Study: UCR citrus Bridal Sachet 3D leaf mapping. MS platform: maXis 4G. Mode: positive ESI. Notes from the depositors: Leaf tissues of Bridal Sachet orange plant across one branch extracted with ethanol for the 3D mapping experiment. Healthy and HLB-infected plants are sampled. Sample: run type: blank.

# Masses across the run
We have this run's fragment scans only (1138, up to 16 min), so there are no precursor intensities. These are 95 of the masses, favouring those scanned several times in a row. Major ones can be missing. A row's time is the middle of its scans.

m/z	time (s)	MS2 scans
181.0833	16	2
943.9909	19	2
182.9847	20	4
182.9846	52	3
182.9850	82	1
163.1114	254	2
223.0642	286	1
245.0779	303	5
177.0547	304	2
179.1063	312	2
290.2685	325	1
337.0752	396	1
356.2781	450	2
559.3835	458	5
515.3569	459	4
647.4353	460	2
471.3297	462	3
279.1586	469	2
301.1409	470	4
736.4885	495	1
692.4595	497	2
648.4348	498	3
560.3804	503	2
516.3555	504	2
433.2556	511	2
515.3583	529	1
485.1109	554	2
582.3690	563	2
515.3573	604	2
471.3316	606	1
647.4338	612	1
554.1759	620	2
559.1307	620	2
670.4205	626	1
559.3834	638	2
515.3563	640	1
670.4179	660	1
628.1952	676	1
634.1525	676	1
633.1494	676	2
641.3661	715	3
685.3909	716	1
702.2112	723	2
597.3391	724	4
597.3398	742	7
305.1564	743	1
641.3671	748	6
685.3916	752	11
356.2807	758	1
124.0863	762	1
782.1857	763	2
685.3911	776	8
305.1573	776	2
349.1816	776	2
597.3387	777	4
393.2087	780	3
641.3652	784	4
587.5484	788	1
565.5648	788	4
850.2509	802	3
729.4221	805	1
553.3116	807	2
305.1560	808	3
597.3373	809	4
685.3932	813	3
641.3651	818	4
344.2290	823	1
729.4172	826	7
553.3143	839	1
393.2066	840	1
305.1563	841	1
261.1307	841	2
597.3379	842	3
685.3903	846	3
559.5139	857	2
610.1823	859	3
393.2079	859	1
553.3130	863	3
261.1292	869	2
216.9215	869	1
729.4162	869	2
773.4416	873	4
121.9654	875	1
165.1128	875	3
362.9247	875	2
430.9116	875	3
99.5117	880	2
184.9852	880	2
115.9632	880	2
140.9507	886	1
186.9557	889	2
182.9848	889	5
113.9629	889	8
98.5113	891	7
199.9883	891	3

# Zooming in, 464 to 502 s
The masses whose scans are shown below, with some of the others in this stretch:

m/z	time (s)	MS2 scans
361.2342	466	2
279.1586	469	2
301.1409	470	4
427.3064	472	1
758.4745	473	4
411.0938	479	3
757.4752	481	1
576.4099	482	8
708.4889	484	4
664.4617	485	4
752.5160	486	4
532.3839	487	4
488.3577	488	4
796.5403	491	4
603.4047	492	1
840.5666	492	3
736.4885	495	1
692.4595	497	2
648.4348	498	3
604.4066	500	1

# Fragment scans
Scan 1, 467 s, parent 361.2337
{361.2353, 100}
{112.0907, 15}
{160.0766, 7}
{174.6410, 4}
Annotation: Best ion formula, uncertain: C20H34NaO4+. Another ion of the same compound would help confirm this.

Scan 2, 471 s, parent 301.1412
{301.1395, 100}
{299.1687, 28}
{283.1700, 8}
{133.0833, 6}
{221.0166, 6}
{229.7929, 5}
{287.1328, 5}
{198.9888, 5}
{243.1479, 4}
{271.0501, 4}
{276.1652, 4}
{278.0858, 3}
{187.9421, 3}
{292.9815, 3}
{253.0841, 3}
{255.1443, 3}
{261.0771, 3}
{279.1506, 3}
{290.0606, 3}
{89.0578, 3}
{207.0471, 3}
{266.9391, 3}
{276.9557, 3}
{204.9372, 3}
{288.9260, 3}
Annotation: Best ion formula, uncertain: C16H22NaO4+. This scan alone may not settle the call.

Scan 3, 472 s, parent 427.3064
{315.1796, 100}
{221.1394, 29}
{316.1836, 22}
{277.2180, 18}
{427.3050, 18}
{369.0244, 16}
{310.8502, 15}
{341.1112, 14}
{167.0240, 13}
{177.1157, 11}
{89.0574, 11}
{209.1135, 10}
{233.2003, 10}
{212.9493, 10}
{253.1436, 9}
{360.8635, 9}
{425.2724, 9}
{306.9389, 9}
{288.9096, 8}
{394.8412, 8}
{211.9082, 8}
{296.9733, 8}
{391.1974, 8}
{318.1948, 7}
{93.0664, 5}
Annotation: Ion formula C24H43O6+; adduct and structure open. This scan alone may not settle the call.

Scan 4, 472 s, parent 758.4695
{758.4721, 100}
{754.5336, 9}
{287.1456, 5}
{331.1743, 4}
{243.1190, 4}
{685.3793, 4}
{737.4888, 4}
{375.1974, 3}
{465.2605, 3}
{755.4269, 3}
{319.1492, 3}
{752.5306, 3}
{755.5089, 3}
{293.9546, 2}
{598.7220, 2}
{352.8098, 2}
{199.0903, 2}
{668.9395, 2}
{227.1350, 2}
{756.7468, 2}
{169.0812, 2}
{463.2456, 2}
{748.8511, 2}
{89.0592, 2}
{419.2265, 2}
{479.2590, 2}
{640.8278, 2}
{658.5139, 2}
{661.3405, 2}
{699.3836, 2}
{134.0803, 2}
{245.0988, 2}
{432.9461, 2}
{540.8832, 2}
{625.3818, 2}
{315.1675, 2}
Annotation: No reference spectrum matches. No formula scored well. Low-mass fragments fit 134.0803 C5H12NO3+, 89.0592 C4H9O2+. Commonly read as 89.0592 (polyethylene glycol unit), though other structures fit.

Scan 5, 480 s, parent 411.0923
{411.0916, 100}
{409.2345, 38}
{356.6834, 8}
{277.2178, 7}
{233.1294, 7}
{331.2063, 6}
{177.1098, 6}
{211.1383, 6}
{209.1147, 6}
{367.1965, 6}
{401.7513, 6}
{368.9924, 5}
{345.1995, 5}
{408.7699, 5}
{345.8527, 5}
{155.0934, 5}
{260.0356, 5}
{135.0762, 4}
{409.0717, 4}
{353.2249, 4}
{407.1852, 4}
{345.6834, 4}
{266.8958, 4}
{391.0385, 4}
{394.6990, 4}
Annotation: Best ion formula, uncertain: C20H15F3N2NaO3+. Another ion of the same compound would help confirm this.

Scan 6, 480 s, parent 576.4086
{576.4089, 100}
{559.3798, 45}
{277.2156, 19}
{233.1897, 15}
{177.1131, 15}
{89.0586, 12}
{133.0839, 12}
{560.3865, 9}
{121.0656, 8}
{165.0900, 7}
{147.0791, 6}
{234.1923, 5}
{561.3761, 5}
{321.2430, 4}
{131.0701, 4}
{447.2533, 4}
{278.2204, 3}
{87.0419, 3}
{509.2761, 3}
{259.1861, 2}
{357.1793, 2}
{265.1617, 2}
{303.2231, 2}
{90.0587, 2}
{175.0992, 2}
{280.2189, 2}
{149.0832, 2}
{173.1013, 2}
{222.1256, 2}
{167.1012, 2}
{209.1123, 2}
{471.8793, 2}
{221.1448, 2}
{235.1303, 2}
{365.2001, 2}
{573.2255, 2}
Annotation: Tentatively Anapoe-X-114, CC(C)(C)CC(C)(C)c1ccc(OCCOCCOCCOCCOCCOCCOCCOCCO)cc1 (C30H54O9, [M+NH4]+). Class: Benzene and substituted derivatives.
Possible structures for C30H54O9 [M+NH4]+ (probability):
Anapoe-X-114, CC(C)(C)CC(C)(C)c1ccc(OCCOCCOCCOCCOCCOCCOCCOCCO)cc1 0.56
CCCCCCCCc1ccc(OCCOCCOCCOCCOCCOCCOCCOCCO)cc1 0.04
none of these 0.40
Peak formulas, by exact mass:
m/z 89.0586 C4H9O2+
m/z 121.0656 C8H9O+
m/z 131.0701 C6H11O3+
m/z 133.0839 C6H13O3+
m/z 147.0791 C10H11O+
m/z 222.1256 C16H16N+
m/z 265.1617 C12H25O6+
m/z 277.2156 C18H29O2+
m/z 447.2533 C22H39O9+ (C8H19N lost)
m/z 559.3798 C30H55O9+ (NH3 lost)
m/z 576.4089 C30H58NO9+ precursor

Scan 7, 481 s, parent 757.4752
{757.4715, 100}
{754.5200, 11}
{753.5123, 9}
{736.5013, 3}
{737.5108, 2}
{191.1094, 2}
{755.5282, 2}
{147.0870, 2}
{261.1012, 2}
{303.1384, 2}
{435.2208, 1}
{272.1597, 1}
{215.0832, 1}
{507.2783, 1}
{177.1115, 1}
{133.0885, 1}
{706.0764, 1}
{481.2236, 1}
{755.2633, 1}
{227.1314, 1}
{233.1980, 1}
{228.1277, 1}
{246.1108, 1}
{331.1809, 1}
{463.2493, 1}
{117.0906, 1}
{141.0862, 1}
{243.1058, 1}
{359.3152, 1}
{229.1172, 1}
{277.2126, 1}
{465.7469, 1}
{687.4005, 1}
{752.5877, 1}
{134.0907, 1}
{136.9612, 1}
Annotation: Best ion formula, uncertain: C38H70NaO13+. Another ion of the same compound would help confirm this.

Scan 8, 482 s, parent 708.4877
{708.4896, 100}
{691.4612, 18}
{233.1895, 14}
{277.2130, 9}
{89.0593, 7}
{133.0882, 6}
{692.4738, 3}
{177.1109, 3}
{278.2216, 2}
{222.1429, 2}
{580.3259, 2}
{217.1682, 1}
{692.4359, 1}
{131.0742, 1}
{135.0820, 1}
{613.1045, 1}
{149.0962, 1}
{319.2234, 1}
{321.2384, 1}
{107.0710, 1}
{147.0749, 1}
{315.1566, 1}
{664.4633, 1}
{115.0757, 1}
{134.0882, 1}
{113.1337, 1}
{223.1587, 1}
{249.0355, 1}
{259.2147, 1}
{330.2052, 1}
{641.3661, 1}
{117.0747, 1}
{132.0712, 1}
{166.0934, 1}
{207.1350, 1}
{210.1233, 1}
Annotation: Best ion formula, uncertain: C36H70NO12+.
Possible structures for C36H66O12 [M+NH4]+ (probability):
Octoxynol-11, CC(C)(C)CC(C)(C)c1ccc(OCCOCCOCCOCCOCCOCCOCCOCCOCCOCCOCCO)cc1 0.13
CCCCCCCCc1ccc(OCCOCCOCCOCCOCCOCCOCCOCCOCCOCCOCCO)cc1 0.07
none of these 0.80
Peak formulas, by exact mass:
m/z 89.0593 C4H9O2+
m/z 107.0710 C4H11O3+
m/z 115.0757 C6H11O2+
m/z 149.0962 C10H13O+
m/z 277.2130 C18H29O2+
m/z 315.1566 C19H23O4+
m/z 319.2234 C20H31O3+
m/z 321.2384 C20H33O3+
m/z 330.2052 C20H28NO3+
m/z 580.3259 C27H50NO12+ (C9H20 lost)
m/z 664.4633 C34H66NO11+ (C2H4O lost)
m/z 691.4612 C36H67O12+ (NH3 lost)
m/z 708.4896 C36H70NO12+ precursor

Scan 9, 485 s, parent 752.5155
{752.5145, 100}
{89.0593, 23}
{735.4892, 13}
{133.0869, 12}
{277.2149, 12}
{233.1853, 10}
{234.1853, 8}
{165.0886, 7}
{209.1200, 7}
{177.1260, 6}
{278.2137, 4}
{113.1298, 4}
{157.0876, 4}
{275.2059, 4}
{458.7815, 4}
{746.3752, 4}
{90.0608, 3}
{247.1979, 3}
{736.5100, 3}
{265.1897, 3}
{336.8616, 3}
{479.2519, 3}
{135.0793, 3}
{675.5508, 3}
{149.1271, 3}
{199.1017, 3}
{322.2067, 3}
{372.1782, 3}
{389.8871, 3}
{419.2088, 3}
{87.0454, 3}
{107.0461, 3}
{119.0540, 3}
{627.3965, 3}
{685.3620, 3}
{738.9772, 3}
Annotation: Best ion formula, uncertain: C38H74NO13+.
Peak formulas, by exact mass:
m/z 89.0593 C4H9O2+
m/z 133.0869 C6H13O3+
m/z 135.0793 C9H11O+
m/z 177.1260 C12H17O+
m/z 234.1853 C15H24NO+
m/z 277.2149 C18H29O2+
m/z 372.1782 C21H26NO5+
m/z 419.2088 C16H35O12+
m/z 627.3965 C30H59O13+ (C8H15N lost)
m/z 735.4892 C38H71O13+ (NH3 lost)
m/z 752.5145 C38H74NO13+ precursor

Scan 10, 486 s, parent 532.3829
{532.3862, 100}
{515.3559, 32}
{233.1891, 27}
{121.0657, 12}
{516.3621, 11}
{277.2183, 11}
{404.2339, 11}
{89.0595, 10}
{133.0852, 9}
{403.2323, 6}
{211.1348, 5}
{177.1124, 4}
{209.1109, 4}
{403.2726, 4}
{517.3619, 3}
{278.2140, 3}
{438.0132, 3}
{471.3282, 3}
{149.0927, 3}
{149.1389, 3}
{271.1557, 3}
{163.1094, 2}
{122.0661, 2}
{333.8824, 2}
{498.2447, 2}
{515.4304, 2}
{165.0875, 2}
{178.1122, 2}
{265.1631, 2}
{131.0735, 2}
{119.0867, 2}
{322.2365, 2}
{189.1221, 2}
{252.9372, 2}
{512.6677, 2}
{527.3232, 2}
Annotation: [M+NH4]+ of C28H50O8, probably CC(C)(C)CC(C)(C)c1ccc(OCCOCCOCCOCCOCCOCCOCCO)cc1. Class: Benzene and substituted derivatives.
Possible structures for C28H50O8 [M+NH4]+ (probability):
CC(C)(C)CC(C)(C)c1ccc(OCCOCCOCCOCCOCCOCCOCCO)cc1 0.72
CCCCCC(C)(C)c1ccc(OCCOCCOCCOCCOCCOCCOCCO)cc1 0.04
none of these 0.24
Peak formulas, by exact mass:
m/z 121.0657 C8H9O+
m/z 265.1631 C12H25O6+ (piece *CCOCCOCCOCCOCCOCCO)
m/z 403.2323 C20H35O8+ (piece *c1ccc(OCCOCCOCCOCCOCCOCCOCCO)cc1)
m/z 471.3282 C26H47O7+ (piece *OCCOCCOCCOCCOCCOCCOc1ccc(C(C)(C)CC(C)(C)C)cc1)
m/z 515.3559 C28H51O8+ (NH3 lost)
m/z 532.3862 C28H54NO8+ precursor

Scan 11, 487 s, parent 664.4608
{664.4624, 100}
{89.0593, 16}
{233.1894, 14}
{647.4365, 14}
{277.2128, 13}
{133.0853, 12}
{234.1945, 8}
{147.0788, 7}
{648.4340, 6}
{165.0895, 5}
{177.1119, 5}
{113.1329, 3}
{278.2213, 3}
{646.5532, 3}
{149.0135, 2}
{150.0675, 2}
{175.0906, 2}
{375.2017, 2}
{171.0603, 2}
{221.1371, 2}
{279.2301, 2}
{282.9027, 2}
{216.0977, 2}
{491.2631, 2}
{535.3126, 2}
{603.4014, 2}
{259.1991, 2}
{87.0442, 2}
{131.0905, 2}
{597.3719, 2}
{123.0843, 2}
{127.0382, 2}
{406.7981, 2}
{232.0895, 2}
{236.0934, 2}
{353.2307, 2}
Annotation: Best ion formula, uncertain: C34H66NO11+. Another ion of the same compound would help confirm this.
Peak formulas, by exact mass:
m/z 87.0442 C4H7O2+
m/z 89.0593 C4H9O2+
m/z 113.1329 C8H17+
m/z 127.0382 C6H7O3+
m/z 133.0853 C6H13O3+
m/z 147.0788 C10H11O+
m/z 221.1371 C10H21O5+
m/z 277.2128 C18H29O2+
m/z 279.2301 C18H31O2+
m/z 353.2307 C20H33O5+
m/z 375.2017 C18H31O8+
m/z 535.3126 C26H47O11+ (C8H19N lost)
m/z 647.4365 C34H63O11+ (NH3 lost)
m/z 648.4340 C33H62NO11+ (CH4 lost)
m/z 664.4624 C34H66NO11+ precursor

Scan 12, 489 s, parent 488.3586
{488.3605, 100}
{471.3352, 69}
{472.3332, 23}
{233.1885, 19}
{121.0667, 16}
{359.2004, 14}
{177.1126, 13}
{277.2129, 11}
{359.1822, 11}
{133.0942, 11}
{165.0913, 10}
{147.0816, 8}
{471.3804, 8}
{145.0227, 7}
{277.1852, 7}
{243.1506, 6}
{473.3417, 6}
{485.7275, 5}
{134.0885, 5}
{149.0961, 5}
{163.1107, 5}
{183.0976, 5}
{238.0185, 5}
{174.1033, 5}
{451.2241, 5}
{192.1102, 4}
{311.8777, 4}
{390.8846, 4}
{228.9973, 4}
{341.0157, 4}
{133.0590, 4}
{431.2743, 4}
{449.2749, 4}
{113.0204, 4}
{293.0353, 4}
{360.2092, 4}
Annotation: Ion formula C26H50NO7+; adduct and structure open. This scan alone may not settle the call.

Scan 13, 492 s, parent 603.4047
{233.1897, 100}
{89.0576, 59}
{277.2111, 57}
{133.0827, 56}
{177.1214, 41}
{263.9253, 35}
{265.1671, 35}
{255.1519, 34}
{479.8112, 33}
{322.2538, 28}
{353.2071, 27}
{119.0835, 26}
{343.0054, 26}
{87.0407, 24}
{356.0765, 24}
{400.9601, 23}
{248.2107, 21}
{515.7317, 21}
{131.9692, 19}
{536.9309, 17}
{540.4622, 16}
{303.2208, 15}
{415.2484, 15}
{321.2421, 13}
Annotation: Best ion formula, uncertain: C32H59O10+. This scan alone may not settle the call. Much of the strong signal is not assigned to this ion.

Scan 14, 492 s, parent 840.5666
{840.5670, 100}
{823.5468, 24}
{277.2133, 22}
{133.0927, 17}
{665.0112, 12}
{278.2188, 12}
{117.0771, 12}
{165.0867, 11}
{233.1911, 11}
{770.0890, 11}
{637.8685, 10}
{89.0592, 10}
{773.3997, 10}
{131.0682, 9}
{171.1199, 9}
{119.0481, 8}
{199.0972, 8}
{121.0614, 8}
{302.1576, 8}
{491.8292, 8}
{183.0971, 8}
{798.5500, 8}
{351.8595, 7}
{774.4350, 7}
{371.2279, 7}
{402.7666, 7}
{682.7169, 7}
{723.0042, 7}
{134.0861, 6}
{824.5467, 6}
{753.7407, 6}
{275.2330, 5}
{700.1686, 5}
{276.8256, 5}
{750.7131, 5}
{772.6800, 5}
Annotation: Best ion formula, uncertain: C42H82NO15+. The call may need more than this one scan.

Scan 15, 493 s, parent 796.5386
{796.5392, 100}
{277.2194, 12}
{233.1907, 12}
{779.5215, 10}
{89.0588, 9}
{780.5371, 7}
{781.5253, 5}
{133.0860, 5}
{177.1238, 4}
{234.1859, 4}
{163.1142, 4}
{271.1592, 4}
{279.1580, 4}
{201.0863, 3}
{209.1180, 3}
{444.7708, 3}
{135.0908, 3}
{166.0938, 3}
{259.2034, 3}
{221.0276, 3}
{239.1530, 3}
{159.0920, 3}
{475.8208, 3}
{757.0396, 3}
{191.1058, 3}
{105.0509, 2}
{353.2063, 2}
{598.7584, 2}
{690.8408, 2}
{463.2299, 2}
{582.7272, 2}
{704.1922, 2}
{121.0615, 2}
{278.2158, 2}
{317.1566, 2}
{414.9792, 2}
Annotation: Best ion formula, uncertain: C40H78NO14+. This scan alone may not settle the call.

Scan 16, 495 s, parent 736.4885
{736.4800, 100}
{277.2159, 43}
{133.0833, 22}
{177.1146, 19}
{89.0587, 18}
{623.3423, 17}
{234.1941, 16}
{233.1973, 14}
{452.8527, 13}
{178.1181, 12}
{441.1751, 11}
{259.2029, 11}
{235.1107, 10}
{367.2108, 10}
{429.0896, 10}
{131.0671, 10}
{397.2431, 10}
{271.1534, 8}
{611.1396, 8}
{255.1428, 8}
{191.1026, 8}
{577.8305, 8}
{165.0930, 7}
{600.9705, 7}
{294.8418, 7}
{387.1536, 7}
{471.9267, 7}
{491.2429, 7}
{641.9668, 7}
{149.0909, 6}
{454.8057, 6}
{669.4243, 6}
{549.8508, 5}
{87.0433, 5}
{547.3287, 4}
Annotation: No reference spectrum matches. No formula scored well. Low-mass fragments fit 89.0587 C4H9O2+, 87.0433 C4H7O2+. Commonly read as 89.0587 (polyethylene glycol unit), though other structures fit.

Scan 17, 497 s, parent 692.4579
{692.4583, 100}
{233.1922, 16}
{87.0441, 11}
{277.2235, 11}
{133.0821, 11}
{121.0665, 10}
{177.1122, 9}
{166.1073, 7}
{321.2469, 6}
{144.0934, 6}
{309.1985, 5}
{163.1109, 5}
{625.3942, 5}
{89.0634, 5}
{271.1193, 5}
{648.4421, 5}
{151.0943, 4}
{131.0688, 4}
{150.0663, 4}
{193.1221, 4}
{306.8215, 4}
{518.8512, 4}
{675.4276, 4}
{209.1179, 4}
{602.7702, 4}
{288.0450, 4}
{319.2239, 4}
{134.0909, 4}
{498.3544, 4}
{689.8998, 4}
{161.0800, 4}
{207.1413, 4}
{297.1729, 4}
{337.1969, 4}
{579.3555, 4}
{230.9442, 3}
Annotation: Best ion formula, uncertain: C36H67O12+. What was isolated is the M+1 isotope of that ion.

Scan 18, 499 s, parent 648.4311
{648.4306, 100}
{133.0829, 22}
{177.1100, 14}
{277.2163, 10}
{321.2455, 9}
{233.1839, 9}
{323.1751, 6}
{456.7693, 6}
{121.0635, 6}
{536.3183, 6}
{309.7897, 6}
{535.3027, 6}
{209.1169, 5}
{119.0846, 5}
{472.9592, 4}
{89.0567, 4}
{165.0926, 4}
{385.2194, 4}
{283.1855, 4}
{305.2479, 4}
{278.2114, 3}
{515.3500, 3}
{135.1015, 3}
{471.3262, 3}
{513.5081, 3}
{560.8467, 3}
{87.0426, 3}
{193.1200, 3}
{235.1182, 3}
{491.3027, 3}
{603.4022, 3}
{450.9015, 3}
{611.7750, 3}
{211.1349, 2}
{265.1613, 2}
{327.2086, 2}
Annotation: Best ion formula, uncertain: C33H62NO11+. The call may need more than this one scan.
Peak formulas, by exact mass:
m/z 87.0426 C4H7O2+
m/z 119.0846 C9H11+
m/z 121.0635 C8H9O+
m/z 135.1015 C6H15O3+
m/z 193.1200 C12H17O2+
m/z 209.1169 C12H17O3+
m/z 235.1182 C10H19O6+
m/z 265.1613 C12H25O6+
m/z 277.2163 C18H29O2+
m/z 278.2114 C17H28NO2+
m/z 305.2479 C20H33O2+
m/z 323.1751 C25H23+
m/z 327.2086 C25H27+
m/z 385.2194 C20H33O7+
m/z 471.3262 C26H47O7+ (C7H15NO4 lost)
m/z 603.4022 C32H59O10+ (CH3NO lost)
m/z 648.4306 C33H62NO11+ precursor

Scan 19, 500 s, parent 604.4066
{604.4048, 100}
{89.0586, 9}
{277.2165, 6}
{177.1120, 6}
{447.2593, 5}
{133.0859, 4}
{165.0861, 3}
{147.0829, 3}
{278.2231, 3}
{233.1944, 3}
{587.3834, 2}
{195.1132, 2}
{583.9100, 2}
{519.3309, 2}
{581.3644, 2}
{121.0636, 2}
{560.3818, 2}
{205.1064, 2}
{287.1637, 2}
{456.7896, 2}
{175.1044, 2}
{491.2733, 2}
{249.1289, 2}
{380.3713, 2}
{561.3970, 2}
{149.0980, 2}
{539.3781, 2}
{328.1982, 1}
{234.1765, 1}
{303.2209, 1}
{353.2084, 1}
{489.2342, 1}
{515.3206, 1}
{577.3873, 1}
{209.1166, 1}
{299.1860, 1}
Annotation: Best ion formula, uncertain: C28H62NO10S+. The call may need more than this one scan.
Possible structures for C28H58O10S [M+NH4]+ (probability):
CCCCCCCCCCCCCCCCOCCOCCOCCOCCOCCOCCOS(=O)(=O)O 0.42
none of these 0.58
Peak formulas, by exact mass:
m/z 89.0586 C4H9O2+
m/z 121.0636 C8H9O+
m/z 133.0859 C6H13O3+
m/z 147.0829 C7H15OS+
m/z 149.0980 C7H17OS+
m/z 205.1064 C9H17O5+
m/z 209.1166 C12H17O3+
m/z 299.1860 C16H27O5+
m/z 328.1982 C13H30NO8+
m/z 515.3206 C24H51O9S+ (C4H11NO lost)
m/z 519.3309 C27H51O7S+
m/z 539.3781 C27H55O10+
m/z 587.3834 C28H59O10S+ (NH3 lost)
m/z 604.4048 C28H62NO10S+ precursor

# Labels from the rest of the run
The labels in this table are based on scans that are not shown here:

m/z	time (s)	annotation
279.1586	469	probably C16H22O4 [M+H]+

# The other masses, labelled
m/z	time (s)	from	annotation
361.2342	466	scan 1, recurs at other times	tentatively C20H34NaO4+ (perhaps background, or a peak's tail)
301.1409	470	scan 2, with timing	probably [M+Na]+ of the molecule that gives 279.1586 (C16H22O4)
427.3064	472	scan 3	probably C24H43O6+
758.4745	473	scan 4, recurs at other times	unknown (perhaps background, or a peak's tail)
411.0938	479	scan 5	tentatively C20H15F3N2NaO3+
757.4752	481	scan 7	tentatively C38H70NaO13+
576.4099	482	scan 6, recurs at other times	tentatively Anapoe-X-114, C30H54O9 [M+NH4]+, usually a lab contaminant (perhaps background, or a peak's tail)
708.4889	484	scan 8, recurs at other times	tentatively C36H70NO12+ (perhaps background, or a peak's tail)
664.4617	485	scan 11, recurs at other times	tentatively C34H66NO11+ (perhaps background, or a peak's tail)
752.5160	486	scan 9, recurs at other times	tentatively C38H74NO13+ (perhaps background, or a peak's tail)
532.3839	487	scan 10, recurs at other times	likely CC(C)(C)CC(C)(C)c1ccc(OCCOCCOCCOCCOCCOCCOCCO)cc1, C28H50O8 [M+NH4]+, usually a lab contaminant (perhaps background, or a peak's tail)
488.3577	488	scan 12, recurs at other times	probably C26H50NO7+ (perhaps background, or a peak's tail)
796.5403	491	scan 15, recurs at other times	tentatively C40H78NO14+ (perhaps background, or a peak's tail)
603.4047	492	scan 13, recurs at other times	tentatively C32H59O10+ (the spectrum may be mixed) (perhaps background, or a peak's tail)
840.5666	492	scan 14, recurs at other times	tentatively C42H82NO15+ (perhaps background, or a peak's tail)
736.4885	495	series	probably an ethoxylated polymer, in a series with steps of C2H4O
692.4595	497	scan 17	perhaps an isotope peak of C36H67O12+, in a PEG-type series, so probably a contaminant
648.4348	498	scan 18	tentatively C33H62NO11+, in a PEG-type series, so probably a contaminant
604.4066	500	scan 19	tentatively C28H62NO10S+, in a PEG-type series, so probably a contaminant

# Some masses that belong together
- At 469 s, 2 masses probably come from one molecule, C16H22O4: 279.1586 [M+H]+ and 301.1409 [M+Na]+.